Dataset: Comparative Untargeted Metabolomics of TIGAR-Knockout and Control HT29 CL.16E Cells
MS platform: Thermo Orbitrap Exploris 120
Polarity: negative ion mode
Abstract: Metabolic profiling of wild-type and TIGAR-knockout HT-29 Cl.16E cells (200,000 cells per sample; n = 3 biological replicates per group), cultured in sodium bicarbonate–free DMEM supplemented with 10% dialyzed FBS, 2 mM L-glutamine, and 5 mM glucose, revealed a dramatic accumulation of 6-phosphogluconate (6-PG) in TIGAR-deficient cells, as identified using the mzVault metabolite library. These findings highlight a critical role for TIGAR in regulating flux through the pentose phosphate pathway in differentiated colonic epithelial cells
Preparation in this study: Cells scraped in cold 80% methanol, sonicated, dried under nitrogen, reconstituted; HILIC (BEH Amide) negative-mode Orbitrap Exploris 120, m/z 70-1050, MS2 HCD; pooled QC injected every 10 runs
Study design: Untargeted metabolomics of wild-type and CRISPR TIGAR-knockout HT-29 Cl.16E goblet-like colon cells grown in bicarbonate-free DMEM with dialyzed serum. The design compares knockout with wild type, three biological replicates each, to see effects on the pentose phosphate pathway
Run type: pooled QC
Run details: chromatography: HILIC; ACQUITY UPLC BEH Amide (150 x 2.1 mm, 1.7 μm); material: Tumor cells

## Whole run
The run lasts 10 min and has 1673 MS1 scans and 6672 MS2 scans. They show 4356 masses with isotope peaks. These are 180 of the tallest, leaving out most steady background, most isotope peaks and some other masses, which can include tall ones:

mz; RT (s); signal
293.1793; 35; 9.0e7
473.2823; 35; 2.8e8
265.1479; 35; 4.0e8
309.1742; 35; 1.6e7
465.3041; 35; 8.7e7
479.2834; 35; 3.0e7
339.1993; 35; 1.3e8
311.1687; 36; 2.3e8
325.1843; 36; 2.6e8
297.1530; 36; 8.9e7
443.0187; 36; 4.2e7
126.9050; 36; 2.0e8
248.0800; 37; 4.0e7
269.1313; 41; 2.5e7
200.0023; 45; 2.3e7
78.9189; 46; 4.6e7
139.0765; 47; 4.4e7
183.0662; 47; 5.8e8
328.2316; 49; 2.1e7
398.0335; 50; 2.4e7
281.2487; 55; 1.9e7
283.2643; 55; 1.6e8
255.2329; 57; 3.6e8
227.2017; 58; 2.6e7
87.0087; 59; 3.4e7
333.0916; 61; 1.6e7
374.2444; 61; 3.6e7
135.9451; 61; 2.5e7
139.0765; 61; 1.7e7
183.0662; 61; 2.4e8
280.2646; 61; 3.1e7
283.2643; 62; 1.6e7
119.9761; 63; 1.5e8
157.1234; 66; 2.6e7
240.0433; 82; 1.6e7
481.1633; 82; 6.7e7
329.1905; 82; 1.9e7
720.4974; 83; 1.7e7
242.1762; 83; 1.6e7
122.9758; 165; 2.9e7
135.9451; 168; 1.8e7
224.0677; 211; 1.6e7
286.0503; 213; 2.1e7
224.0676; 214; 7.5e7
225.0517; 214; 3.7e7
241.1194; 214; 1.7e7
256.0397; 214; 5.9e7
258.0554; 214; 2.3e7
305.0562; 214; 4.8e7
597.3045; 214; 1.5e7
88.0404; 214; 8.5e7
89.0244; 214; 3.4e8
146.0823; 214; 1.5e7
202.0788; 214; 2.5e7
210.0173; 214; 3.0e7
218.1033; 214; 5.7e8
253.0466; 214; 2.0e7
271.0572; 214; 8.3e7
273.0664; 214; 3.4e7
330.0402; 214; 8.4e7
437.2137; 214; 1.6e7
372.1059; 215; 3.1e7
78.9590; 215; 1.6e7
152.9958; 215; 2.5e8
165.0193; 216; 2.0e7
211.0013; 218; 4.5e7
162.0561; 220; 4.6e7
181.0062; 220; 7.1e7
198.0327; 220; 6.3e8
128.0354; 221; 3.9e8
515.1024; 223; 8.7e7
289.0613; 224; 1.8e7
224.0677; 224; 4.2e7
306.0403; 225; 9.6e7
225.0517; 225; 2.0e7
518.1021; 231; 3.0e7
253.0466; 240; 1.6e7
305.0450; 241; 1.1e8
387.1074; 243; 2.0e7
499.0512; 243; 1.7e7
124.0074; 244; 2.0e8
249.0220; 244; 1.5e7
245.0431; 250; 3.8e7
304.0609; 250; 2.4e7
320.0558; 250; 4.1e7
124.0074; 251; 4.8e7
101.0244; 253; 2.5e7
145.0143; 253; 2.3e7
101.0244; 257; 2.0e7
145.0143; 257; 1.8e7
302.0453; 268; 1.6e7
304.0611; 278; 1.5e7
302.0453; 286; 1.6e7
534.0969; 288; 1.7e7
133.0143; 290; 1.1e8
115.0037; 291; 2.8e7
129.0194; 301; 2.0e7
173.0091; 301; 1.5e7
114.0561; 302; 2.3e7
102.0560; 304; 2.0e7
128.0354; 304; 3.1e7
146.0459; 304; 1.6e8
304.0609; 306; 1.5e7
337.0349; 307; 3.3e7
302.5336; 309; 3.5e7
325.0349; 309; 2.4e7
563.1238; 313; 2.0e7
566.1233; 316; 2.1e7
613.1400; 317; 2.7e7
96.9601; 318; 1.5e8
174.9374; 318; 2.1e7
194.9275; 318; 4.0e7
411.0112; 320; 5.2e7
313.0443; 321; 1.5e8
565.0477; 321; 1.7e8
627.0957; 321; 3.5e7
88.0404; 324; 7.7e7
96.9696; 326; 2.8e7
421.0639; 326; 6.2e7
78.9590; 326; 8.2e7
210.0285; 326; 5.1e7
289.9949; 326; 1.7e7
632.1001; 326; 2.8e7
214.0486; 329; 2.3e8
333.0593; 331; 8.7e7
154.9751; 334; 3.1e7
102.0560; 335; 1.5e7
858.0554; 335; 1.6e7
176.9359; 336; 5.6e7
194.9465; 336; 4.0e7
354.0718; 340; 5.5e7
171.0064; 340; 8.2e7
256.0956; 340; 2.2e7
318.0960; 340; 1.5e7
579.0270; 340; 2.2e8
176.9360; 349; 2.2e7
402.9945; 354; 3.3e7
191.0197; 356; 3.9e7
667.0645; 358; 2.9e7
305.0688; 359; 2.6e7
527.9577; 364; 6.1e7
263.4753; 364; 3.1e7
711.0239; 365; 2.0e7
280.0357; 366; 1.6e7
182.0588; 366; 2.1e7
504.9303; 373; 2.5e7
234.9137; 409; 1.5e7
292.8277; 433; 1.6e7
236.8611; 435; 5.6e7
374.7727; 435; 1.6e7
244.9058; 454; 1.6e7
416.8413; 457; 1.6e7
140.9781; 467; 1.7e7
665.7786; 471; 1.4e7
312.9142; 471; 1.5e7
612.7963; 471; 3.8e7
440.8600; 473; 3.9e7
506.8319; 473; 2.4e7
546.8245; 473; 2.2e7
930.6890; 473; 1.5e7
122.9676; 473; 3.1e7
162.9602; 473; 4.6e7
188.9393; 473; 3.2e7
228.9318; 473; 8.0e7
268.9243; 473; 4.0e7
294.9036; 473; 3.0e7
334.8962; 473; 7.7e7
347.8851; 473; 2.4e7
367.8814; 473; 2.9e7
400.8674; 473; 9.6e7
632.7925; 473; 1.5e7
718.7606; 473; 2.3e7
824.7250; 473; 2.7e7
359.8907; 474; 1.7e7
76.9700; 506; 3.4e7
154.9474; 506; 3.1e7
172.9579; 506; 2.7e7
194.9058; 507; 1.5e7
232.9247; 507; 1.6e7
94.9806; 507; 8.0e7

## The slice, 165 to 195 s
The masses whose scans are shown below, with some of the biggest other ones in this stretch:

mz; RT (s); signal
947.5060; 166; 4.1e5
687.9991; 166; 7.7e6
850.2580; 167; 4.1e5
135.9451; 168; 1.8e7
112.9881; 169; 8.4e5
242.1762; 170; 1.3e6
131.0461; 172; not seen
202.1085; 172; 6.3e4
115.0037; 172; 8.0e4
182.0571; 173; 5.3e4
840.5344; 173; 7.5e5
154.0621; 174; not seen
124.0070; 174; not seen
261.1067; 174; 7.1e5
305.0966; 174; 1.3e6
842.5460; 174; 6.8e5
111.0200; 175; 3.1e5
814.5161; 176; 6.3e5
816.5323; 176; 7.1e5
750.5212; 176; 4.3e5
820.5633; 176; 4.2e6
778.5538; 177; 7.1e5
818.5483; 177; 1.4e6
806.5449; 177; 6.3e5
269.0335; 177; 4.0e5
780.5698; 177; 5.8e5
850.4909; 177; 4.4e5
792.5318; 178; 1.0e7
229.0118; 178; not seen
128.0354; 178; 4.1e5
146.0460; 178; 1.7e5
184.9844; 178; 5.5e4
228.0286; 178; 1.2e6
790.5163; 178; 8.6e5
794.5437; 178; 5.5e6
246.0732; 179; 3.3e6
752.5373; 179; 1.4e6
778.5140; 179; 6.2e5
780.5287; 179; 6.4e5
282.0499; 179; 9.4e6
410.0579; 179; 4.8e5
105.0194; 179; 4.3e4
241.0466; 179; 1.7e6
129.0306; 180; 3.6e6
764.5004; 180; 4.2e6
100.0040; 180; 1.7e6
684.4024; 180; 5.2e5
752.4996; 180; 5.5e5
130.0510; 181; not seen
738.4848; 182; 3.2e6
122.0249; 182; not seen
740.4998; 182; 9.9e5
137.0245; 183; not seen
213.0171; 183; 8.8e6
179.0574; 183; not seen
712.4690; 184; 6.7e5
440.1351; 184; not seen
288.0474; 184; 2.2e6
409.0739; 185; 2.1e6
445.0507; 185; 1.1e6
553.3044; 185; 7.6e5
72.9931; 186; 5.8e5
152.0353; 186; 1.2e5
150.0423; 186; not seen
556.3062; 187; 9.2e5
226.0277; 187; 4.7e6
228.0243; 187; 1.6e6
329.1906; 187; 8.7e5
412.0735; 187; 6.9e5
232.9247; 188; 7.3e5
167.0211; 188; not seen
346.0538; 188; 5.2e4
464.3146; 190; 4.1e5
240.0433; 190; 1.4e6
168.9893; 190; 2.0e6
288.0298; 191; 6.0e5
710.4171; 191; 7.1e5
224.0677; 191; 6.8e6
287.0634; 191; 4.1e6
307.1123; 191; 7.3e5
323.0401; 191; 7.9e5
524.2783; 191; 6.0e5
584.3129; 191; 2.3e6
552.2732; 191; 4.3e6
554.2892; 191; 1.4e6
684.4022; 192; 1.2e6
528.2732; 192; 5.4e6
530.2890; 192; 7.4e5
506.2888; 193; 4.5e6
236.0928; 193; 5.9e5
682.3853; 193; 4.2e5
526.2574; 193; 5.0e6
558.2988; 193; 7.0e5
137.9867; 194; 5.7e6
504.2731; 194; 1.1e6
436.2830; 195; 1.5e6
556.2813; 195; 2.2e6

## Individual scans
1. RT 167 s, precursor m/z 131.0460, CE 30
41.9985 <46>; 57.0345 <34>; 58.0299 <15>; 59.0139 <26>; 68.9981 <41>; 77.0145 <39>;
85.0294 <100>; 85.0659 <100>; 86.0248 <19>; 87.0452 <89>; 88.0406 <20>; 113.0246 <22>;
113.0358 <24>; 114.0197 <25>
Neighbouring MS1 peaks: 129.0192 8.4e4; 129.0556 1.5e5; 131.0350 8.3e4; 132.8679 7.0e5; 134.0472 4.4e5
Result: Best ion formula, uncertain: C4H7N2O3-.
Annotated peaks:
  41.9985 CNO- loss of C3H7NO2
  57.0345 C3H5O- loss of CH2N2O2
  58.0299 C2H4NO- loss of C2H3NO2
  59.0139 C2H3O2- loss of C2H4N2O
  68.9981 C3HO2- loss of CH6N2O
  77.0145 C4HN2- loss of 3 H2O
  86.0248 C3H4NO2- loss of CH3NO
  88.0406 C3H6NO2- loss of HNCO
  113.0358 C4H5N2O2- loss of H2O
  114.0197 C4H4NO3- loss of NH3

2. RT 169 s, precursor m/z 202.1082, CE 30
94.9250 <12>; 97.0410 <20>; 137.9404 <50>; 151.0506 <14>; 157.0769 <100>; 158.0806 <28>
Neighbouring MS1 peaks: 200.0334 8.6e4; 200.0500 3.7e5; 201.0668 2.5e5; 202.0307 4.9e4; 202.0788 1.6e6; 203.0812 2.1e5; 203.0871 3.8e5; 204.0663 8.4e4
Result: Best ion formula, uncertain: C9H16NO4-.

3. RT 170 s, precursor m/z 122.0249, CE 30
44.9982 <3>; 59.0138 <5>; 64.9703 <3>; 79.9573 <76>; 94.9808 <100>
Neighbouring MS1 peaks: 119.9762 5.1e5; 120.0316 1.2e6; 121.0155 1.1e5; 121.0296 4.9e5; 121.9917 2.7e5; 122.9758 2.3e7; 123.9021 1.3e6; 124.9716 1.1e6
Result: Best ion formula, uncertain: C6H4NO2-. Much of the strong signal is not assigned to this ion.

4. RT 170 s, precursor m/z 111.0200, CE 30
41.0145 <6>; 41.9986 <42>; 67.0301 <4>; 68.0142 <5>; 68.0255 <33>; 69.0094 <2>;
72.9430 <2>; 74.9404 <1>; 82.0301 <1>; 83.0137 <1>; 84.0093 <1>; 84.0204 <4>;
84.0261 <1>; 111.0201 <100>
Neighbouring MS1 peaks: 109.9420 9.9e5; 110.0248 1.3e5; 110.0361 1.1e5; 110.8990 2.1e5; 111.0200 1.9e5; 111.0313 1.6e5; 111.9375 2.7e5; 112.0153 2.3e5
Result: By mass alone: 69.0094 C2HN2O-, 68.0142 C3H2NO-, 67.0301 C3H3N2-. The spectrum may be mixed.

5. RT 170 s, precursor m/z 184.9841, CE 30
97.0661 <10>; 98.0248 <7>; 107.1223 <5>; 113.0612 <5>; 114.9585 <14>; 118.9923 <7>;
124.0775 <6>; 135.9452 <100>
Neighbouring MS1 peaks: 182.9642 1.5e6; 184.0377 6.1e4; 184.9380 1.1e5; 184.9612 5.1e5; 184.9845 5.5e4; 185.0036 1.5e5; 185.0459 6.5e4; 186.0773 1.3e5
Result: Unknown. The spectrum may be mixed.

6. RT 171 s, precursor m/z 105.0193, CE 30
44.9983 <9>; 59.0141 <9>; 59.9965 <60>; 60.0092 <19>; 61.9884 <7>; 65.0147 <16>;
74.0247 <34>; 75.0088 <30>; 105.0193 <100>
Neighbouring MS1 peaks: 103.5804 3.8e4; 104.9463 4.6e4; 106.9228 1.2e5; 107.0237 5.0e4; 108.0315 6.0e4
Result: Ion formula C3H5O4-; adduct and structure open.

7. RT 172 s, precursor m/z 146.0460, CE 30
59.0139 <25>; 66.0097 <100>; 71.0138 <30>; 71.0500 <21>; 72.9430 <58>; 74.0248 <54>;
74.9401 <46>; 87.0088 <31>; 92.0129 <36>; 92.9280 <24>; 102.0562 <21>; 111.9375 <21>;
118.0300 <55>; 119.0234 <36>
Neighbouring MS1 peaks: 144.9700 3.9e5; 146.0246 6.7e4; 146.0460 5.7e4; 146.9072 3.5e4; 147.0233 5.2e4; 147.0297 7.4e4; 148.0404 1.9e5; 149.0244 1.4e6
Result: Ion formula C5H8NO4-; adduct and structure open. The spectrum may be mixed.

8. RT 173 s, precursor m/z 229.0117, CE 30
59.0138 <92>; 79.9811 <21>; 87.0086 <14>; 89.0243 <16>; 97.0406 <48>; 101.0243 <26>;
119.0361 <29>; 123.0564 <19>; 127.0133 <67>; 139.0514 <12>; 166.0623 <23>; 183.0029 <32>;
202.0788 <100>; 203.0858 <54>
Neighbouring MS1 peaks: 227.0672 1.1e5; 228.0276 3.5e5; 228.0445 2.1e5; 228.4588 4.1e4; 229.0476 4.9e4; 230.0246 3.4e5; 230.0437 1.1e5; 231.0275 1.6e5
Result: By mass alone: 119.0361 C5H3N4-, 101.0243 C4H5O3-, 97.0406 C4H5N2O-, 89.0243 C3H5O3-, 87.0086 C3H3O3-, 59.0138 C2H3O2-. Often a marker: 89.0243 (lactate); isomers are possible.

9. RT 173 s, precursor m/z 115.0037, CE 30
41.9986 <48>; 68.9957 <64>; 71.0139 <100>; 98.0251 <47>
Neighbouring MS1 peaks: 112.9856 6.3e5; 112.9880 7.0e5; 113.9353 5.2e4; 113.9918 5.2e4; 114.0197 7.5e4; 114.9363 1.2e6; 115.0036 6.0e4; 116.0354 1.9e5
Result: Ion formula C4H3O4-; adduct and structure open. The spectrum may be mixed.

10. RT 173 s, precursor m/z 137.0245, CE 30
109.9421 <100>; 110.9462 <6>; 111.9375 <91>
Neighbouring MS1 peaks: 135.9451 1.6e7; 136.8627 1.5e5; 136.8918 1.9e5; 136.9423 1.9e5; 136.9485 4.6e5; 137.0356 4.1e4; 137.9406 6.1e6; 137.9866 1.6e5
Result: Ion C7H5O3-, likely [M-H]- of C7H6O3; structure open. Much of the strong signal is not assigned to this ion.

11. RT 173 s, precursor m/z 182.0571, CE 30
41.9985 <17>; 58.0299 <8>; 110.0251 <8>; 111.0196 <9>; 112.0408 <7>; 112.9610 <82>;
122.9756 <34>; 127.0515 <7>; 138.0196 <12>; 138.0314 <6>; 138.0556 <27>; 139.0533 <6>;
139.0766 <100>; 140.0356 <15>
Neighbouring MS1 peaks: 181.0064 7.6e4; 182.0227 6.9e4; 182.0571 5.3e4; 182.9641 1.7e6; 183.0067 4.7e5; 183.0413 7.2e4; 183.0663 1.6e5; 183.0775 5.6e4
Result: Best ion formula, uncertain: C7H8N3O3-. Another ion of the same compound would help confirm this. Much of the strong signal is not assigned to this ion. The spectrum may be mixed.

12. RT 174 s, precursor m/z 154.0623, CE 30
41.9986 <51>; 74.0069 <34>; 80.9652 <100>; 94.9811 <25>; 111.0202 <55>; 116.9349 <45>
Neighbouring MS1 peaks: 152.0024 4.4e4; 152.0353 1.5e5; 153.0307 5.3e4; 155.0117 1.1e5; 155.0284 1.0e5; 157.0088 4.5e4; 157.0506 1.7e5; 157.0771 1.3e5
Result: Best ion formula, uncertain: C6H8N3O2-. Much of the strong signal is not assigned to this ion.

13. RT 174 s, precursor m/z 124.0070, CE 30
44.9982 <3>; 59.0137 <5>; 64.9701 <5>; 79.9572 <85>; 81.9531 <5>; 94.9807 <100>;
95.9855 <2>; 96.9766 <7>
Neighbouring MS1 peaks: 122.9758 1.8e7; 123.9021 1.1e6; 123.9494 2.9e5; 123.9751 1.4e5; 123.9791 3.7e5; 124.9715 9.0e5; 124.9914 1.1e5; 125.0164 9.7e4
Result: Ion C2H6NO3S-, likely [M-H]- of C2H7NO3S; structure open. Class: Organic sulfonic acids and derivatives.
Structure candidates for C2H7NO3S [M-H]-, most likely first:
  31% Taurine, NCCS(=O)(=O)O
  69% not listed
Annotated peaks:
  59.0137 C2H3O2- loss of H3NOS
  64.9701 HO2S- loss of C2H5NO
  94.9807 CH3O3S- loss of CH3N

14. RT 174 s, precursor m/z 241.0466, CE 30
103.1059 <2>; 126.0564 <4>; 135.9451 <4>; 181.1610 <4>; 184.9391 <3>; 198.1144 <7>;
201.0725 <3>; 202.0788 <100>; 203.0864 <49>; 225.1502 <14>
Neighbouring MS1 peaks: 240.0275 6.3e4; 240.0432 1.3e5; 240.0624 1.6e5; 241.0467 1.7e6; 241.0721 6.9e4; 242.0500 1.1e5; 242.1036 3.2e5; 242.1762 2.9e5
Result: Ion formula C9H9N2O6-; adduct and structure open. A better scan would help confirm this. Much of the strong signal is not assigned to this ion.

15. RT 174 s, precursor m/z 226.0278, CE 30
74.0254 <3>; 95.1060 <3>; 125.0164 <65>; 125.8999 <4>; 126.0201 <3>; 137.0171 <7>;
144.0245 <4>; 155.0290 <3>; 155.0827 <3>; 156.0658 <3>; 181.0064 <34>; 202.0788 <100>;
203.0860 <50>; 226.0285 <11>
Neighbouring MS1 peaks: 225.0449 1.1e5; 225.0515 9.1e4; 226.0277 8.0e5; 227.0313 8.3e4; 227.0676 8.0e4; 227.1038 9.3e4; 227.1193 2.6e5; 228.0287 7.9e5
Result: Ion C10H9ClNO3-, likely [M-H]- of C10H10ClNO3; structure open. Much of the strong signal is not assigned to this ion.

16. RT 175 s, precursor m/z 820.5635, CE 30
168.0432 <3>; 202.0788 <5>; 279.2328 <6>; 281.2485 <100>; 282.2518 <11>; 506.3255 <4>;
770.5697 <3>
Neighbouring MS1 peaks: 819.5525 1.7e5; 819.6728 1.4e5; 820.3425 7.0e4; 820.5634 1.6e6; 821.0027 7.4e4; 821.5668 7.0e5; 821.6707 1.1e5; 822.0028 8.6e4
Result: Best ion formula, uncertain: C44H84ClNO8P-.
Annotated peaks:
  279.2328 C18H31O2-
  281.2485 C18H33O2-

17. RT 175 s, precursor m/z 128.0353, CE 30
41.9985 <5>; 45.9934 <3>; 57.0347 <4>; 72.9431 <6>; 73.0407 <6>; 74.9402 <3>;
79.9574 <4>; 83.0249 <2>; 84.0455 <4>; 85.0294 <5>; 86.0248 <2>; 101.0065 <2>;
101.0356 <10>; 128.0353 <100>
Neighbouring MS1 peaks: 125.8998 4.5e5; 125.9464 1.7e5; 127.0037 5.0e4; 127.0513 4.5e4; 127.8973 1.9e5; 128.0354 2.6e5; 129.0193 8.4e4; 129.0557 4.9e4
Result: Ion formula C5H6NO3-; adduct and structure open.

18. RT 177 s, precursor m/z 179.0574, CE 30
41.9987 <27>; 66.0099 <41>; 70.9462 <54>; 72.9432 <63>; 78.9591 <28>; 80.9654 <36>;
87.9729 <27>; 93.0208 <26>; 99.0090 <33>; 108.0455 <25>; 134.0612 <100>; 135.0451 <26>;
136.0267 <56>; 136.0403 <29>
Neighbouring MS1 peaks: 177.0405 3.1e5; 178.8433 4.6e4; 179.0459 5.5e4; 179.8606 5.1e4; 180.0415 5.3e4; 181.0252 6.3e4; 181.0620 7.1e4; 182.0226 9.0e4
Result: By mass alone: 108.0455 C6H6NO-.

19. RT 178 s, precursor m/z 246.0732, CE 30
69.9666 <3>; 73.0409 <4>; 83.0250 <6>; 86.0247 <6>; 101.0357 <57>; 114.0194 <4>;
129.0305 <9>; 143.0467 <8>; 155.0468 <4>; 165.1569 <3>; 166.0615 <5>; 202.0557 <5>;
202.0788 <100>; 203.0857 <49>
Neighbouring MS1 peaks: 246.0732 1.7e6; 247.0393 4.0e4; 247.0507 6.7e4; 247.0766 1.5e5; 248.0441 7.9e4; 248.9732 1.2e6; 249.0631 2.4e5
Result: By mass alone: 101.0357 C3H5N2O2-, 86.0247 C3H4NO2-, 83.0250 C3H3N2O-.

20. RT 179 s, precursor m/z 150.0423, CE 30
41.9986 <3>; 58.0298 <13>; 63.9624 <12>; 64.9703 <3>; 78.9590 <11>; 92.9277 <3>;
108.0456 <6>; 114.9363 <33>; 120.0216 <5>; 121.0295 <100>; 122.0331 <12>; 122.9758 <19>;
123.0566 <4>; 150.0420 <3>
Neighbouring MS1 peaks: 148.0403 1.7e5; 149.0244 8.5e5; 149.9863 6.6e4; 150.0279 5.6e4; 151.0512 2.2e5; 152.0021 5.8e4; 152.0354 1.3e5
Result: By mass alone: 108.0456 C6H6NO-, 58.0298 C2H4NO-.

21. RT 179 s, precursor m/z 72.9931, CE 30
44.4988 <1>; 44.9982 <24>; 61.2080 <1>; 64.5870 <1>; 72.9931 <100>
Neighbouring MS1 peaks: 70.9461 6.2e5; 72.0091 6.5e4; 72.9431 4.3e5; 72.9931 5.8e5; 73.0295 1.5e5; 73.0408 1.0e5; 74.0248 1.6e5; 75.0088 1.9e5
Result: Ion formula C2HO3-; adduct and structure open. A better scan would help confirm this. The spectrum may be mixed.
Structure candidates for C2H2O3 [M-H]-, most likely first:
  17% glyoxylate, O=CC(=O)O
  83% not listed
Annotated peaks:
  44.9982 CHO2- loss of CO
  72.9931 precursor

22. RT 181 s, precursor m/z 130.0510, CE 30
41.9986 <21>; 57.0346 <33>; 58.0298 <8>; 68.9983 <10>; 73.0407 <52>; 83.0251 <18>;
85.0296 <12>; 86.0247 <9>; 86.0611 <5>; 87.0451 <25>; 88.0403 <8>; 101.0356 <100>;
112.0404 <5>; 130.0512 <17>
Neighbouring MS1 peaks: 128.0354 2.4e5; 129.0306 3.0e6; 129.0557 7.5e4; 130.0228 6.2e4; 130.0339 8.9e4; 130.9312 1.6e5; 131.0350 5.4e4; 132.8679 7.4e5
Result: Best ion formula, uncertain: C5H8NO3-. Much of the strong signal is not assigned to this ion.

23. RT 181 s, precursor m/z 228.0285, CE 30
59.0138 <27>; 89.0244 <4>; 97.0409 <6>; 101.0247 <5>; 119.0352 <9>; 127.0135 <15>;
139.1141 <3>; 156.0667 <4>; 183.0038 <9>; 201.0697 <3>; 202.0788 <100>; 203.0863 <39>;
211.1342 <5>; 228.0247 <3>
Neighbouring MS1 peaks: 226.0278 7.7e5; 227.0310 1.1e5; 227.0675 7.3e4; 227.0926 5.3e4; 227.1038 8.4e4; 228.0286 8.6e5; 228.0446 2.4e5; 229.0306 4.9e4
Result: By mass alone: 119.0352 C4H7O4-, 97.0409 C4H5N2O-, 59.0138 C2H3O2-.

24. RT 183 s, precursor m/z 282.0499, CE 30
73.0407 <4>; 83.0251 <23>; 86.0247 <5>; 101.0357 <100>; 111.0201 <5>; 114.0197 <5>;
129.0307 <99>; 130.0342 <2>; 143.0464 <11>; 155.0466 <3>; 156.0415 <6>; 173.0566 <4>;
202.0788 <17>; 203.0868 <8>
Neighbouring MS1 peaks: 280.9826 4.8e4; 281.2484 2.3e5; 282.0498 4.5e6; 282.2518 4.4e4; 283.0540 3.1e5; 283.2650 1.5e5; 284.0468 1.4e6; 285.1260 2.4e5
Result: Ranked ion formulas (unconfirmed): C8H13ClN3O6- 0.56; C7H13N3O7P- 0.31. The first would be C8H13N3O6 as [M+Cl]-. Assuming C8H13ClN3O6-: fragments: 173.0566 C6H9N2O4-, 156.0415 C5H6N3O3-, 143.0464 C5H7N2O3-, 129.0307 C4H5N2O3-, 114.0197 C4H4NO3-, 111.0201 C4H3N2O2-, 101.0357 C3H5N2O2-, 86.0247 C3H4NO2-, 83.0251 C3H3N2O-.

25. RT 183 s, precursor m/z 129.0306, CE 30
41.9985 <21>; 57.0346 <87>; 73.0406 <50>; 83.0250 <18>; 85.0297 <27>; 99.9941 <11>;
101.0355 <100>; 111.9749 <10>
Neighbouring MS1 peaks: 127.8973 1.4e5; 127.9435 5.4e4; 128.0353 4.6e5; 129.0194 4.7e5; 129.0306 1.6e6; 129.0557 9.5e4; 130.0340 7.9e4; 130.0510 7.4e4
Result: Ion formula C4H5N2O3-; adduct and structure open. Class: Carboxylic acids and derivatives.
Annotated peaks:
  41.9985 CNO- loss of C3H5NO2
  57.0346 C3H5O- loss of CN2O2
  73.0406 C2H5N2O- loss of C2O2
  83.0250 C3H3N2O- loss of CH2O2
  101.0355 C3H5N2O2- loss of CO

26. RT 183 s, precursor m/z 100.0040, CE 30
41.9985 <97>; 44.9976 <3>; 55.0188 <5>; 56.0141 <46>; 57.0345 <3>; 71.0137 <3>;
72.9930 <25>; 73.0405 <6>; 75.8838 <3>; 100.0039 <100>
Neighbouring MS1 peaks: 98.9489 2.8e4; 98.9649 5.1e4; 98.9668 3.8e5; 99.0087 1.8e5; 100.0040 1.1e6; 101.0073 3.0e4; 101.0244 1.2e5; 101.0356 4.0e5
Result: Ion formula C3H2NO3-; adduct and structure open.
Annotated peaks:
  41.9985 CNO- loss of C2H2O2
  56.0141 C2H2NO- loss of CO2
  72.9930 C2HO3- loss of HCN
  100.0039 precursor

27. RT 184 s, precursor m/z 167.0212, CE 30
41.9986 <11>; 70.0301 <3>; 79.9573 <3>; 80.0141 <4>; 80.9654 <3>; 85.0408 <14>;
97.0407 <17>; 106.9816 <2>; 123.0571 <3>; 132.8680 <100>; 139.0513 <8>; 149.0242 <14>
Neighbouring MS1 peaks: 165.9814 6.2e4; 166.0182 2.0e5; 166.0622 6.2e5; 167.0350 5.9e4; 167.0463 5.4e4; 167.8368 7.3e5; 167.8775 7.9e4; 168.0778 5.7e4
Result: By mass alone: 85.0408 C3H5N2O-.

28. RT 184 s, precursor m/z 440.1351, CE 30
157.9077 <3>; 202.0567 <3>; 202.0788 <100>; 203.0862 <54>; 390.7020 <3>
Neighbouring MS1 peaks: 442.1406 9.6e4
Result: Ranked ion formulas (unconfirmed): C23H22NO8- 0.85. The first would be C23H23NO8 as [M-H]-.

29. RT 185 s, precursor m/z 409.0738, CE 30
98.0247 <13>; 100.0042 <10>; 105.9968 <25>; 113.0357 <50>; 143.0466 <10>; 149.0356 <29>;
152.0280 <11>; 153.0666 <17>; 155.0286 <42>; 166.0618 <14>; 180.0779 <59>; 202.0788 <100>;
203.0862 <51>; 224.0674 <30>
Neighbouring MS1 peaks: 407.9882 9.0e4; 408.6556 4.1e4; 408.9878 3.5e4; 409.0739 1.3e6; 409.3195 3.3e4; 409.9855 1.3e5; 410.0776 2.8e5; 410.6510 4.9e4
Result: By mass alone: 166.0618 C7H8N3O2-, 153.0666 C7H9N2O2-, 143.0466 C5H7N2O3-, 113.0357 C4H5N2O2-, 100.0042 C3H2NO3-, 98.0247 C4H4NO2-.

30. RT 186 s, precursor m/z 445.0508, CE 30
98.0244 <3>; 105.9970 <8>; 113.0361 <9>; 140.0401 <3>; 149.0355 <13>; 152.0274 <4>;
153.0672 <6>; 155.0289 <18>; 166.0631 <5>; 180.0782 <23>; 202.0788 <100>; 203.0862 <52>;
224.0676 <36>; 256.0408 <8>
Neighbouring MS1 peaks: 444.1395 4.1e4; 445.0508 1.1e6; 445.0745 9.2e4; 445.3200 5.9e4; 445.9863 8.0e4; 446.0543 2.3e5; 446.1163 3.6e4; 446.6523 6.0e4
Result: Ranked ion formulas (unconfirmed): C17H19Cl2N4O4S- 0.15; C15H19N4O6P2S- 0.14. By mass alone: 153.0672 C7H9N2O2-, 113.0361 C4H5N2O2-.

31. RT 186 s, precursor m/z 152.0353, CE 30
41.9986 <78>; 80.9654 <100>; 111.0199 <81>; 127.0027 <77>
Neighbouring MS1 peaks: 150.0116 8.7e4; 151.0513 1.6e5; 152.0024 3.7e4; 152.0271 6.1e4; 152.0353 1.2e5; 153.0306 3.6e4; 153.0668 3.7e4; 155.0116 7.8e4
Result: Ion formula C7H6NO3-; adduct and structure open. Much of the strong signal is not assigned to this ion.

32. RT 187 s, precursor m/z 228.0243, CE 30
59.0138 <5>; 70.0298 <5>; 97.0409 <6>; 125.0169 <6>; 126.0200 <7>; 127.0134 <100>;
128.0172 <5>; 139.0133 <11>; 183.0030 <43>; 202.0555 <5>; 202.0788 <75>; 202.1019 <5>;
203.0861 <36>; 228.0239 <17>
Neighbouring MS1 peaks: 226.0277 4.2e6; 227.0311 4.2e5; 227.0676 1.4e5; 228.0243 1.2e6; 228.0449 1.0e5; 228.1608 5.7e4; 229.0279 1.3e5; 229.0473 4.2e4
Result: Best ion formula, uncertain: C10H9ClNO3-. The selected precursor is its M+2 isotope peak.

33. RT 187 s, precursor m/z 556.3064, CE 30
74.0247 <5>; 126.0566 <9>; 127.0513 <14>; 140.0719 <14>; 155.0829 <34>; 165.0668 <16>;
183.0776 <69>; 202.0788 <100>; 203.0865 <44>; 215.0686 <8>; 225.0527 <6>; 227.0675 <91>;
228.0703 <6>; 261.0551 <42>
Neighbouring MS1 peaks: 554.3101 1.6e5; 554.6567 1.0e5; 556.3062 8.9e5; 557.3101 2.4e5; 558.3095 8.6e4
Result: By mass alone: 155.0829 C7H11N2O2-, 140.0719 C7H10NO2-, 127.0513 C5H7N2O2-.

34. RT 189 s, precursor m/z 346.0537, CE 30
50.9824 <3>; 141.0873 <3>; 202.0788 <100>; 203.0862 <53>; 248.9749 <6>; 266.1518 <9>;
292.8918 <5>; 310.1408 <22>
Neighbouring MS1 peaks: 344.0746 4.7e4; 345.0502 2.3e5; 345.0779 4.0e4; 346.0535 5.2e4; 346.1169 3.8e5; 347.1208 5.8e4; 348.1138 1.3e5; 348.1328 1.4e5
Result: Ranked ion formulas (unconfirmed): C20H12NO3S- 0.25. The spectrum may be mixed.

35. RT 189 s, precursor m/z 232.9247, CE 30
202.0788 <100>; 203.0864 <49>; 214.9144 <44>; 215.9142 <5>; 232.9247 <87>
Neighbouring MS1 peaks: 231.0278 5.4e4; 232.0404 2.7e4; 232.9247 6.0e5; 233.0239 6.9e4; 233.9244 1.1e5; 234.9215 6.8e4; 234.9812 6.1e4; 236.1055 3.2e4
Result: Reads as inorganic or metal-containing ion. A better scan would help confirm this.

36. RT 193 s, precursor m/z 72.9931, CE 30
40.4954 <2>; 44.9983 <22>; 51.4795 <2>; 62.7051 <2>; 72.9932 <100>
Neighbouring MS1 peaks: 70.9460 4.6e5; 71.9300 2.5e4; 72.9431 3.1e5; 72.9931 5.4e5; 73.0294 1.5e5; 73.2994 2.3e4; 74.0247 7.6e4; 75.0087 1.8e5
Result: Ion formula C2HO3-; adduct and structure open. A better scan would help confirm this.
Structure candidates for C2H2O3 [M-H]-, most likely first:
  17% glyoxylate, O=CC(=O)O
  83% not listed
Annotated peaks:
  44.9983 CHO2- loss of CO
  72.9932 precursor

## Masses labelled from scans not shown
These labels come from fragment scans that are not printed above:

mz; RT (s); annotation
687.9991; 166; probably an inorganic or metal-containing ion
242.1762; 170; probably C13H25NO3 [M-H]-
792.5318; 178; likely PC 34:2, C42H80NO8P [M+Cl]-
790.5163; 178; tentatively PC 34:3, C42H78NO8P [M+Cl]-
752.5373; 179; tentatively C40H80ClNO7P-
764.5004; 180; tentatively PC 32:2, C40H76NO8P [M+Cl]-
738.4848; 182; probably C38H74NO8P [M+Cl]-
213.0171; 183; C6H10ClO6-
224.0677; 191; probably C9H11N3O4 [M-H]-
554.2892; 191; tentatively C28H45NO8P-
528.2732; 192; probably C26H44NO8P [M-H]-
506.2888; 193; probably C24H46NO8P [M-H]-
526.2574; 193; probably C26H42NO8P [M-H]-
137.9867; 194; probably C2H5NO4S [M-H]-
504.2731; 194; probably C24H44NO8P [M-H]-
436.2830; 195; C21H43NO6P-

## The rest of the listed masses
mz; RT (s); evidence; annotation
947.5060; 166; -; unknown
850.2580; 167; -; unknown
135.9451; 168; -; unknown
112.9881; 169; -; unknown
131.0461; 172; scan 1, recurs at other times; tentatively C4H7N2O3- (not in the survey scan, so doubtful) (perhaps background, or a peak's tail)
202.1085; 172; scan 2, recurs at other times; tentatively C9H16NO4- (perhaps background, or a peak's tail)
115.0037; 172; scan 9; probably C4H3O4- (the spectrum may be mixed)
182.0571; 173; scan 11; tentatively C7H8N3O3- (the spectrum may be mixed)
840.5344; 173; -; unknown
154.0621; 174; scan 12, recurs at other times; tentatively C6H8N3O2- (the spectrum may be mixed) (not in the survey scan, so doubtful) (perhaps background, or a peak's tail)
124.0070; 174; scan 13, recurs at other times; probably C2H7NO3S [M-H]- (not in the survey scan, so doubtful) (perhaps background, or a peak's tail)
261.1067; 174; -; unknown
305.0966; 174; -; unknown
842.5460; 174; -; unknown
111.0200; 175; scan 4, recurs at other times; unknown (perhaps background, or a peak's tail)
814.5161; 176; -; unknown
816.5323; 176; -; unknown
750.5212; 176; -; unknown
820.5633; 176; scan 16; tentatively C44H84ClNO8P-
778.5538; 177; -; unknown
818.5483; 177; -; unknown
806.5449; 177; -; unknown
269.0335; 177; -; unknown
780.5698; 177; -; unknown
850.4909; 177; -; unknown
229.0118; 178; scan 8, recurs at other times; unknown (perhaps background, or a peak's tail)
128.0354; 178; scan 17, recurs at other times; probably C5H6NO3- (perhaps background, or a peak's tail)
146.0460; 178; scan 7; probably C5H8NO4- (the spectrum may be mixed)
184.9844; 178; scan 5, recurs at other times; unknown (perhaps background, or a peak's tail)
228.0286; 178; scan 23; unknown
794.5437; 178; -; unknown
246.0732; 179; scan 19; unknown
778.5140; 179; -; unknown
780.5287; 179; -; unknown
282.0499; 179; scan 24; unknown
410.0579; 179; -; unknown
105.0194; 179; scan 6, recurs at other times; probably C3H5O4- (perhaps background, or a peak's tail)
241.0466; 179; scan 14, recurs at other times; probably C9H9N2O6- (the spectrum may be mixed) (perhaps background, or a peak's tail)
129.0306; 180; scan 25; C4H5N2O3-
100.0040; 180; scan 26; C3H2NO3-
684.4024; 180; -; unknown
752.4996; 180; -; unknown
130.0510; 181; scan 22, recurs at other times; tentatively C5H8NO3- (the spectrum may be mixed) (not in the survey scan, so doubtful) (perhaps background, or a peak's tail)
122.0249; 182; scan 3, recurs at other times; tentatively C6H4NO2- (the spectrum may be mixed) (not in the survey scan, so doubtful) (perhaps background, or a peak's tail)
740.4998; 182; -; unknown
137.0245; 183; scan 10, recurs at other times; probably C7H6O3 [M-H]- (the spectrum may be mixed) (not in the survey scan, so doubtful) (perhaps background, or a peak's tail)
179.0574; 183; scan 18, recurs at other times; unknown (perhaps background, or a peak's tail)
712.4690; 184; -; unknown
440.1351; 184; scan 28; unknown
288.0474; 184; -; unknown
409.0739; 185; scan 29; unknown
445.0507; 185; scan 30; unknown
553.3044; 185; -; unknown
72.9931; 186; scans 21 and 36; probably C2HO3- (the spectrum may be mixed)
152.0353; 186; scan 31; probably C7H6NO3- (the spectrum may be mixed)
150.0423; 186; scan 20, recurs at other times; unknown (perhaps background, or a peak's tail)
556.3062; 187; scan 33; unknown
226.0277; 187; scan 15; probably C10H10ClNO3 [M-H]- (the spectrum may be mixed)
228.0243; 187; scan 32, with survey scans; probably an isotope peak of 226.0277
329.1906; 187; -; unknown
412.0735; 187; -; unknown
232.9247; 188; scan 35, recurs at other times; probably an inorganic or metal-containing ion (perhaps background, or a peak's tail)
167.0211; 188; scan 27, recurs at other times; unknown (perhaps background, or a peak's tail)
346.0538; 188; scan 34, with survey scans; probably an isotope peak of 345.0501
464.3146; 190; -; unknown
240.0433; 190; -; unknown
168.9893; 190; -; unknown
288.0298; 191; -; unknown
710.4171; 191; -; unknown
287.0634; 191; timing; probably [M+NO3]- of the molecule that gives 224.0677 (C9H11N3O4)
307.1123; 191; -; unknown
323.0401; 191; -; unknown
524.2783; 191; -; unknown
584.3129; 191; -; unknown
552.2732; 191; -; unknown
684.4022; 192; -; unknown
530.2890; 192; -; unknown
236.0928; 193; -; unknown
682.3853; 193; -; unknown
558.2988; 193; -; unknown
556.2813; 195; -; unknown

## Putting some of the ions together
- At 191 s, 2 masses probably come from one molecule, C9H11N3O4: 224.0677 [M-H]- and 287.0634 [M+NO3]-.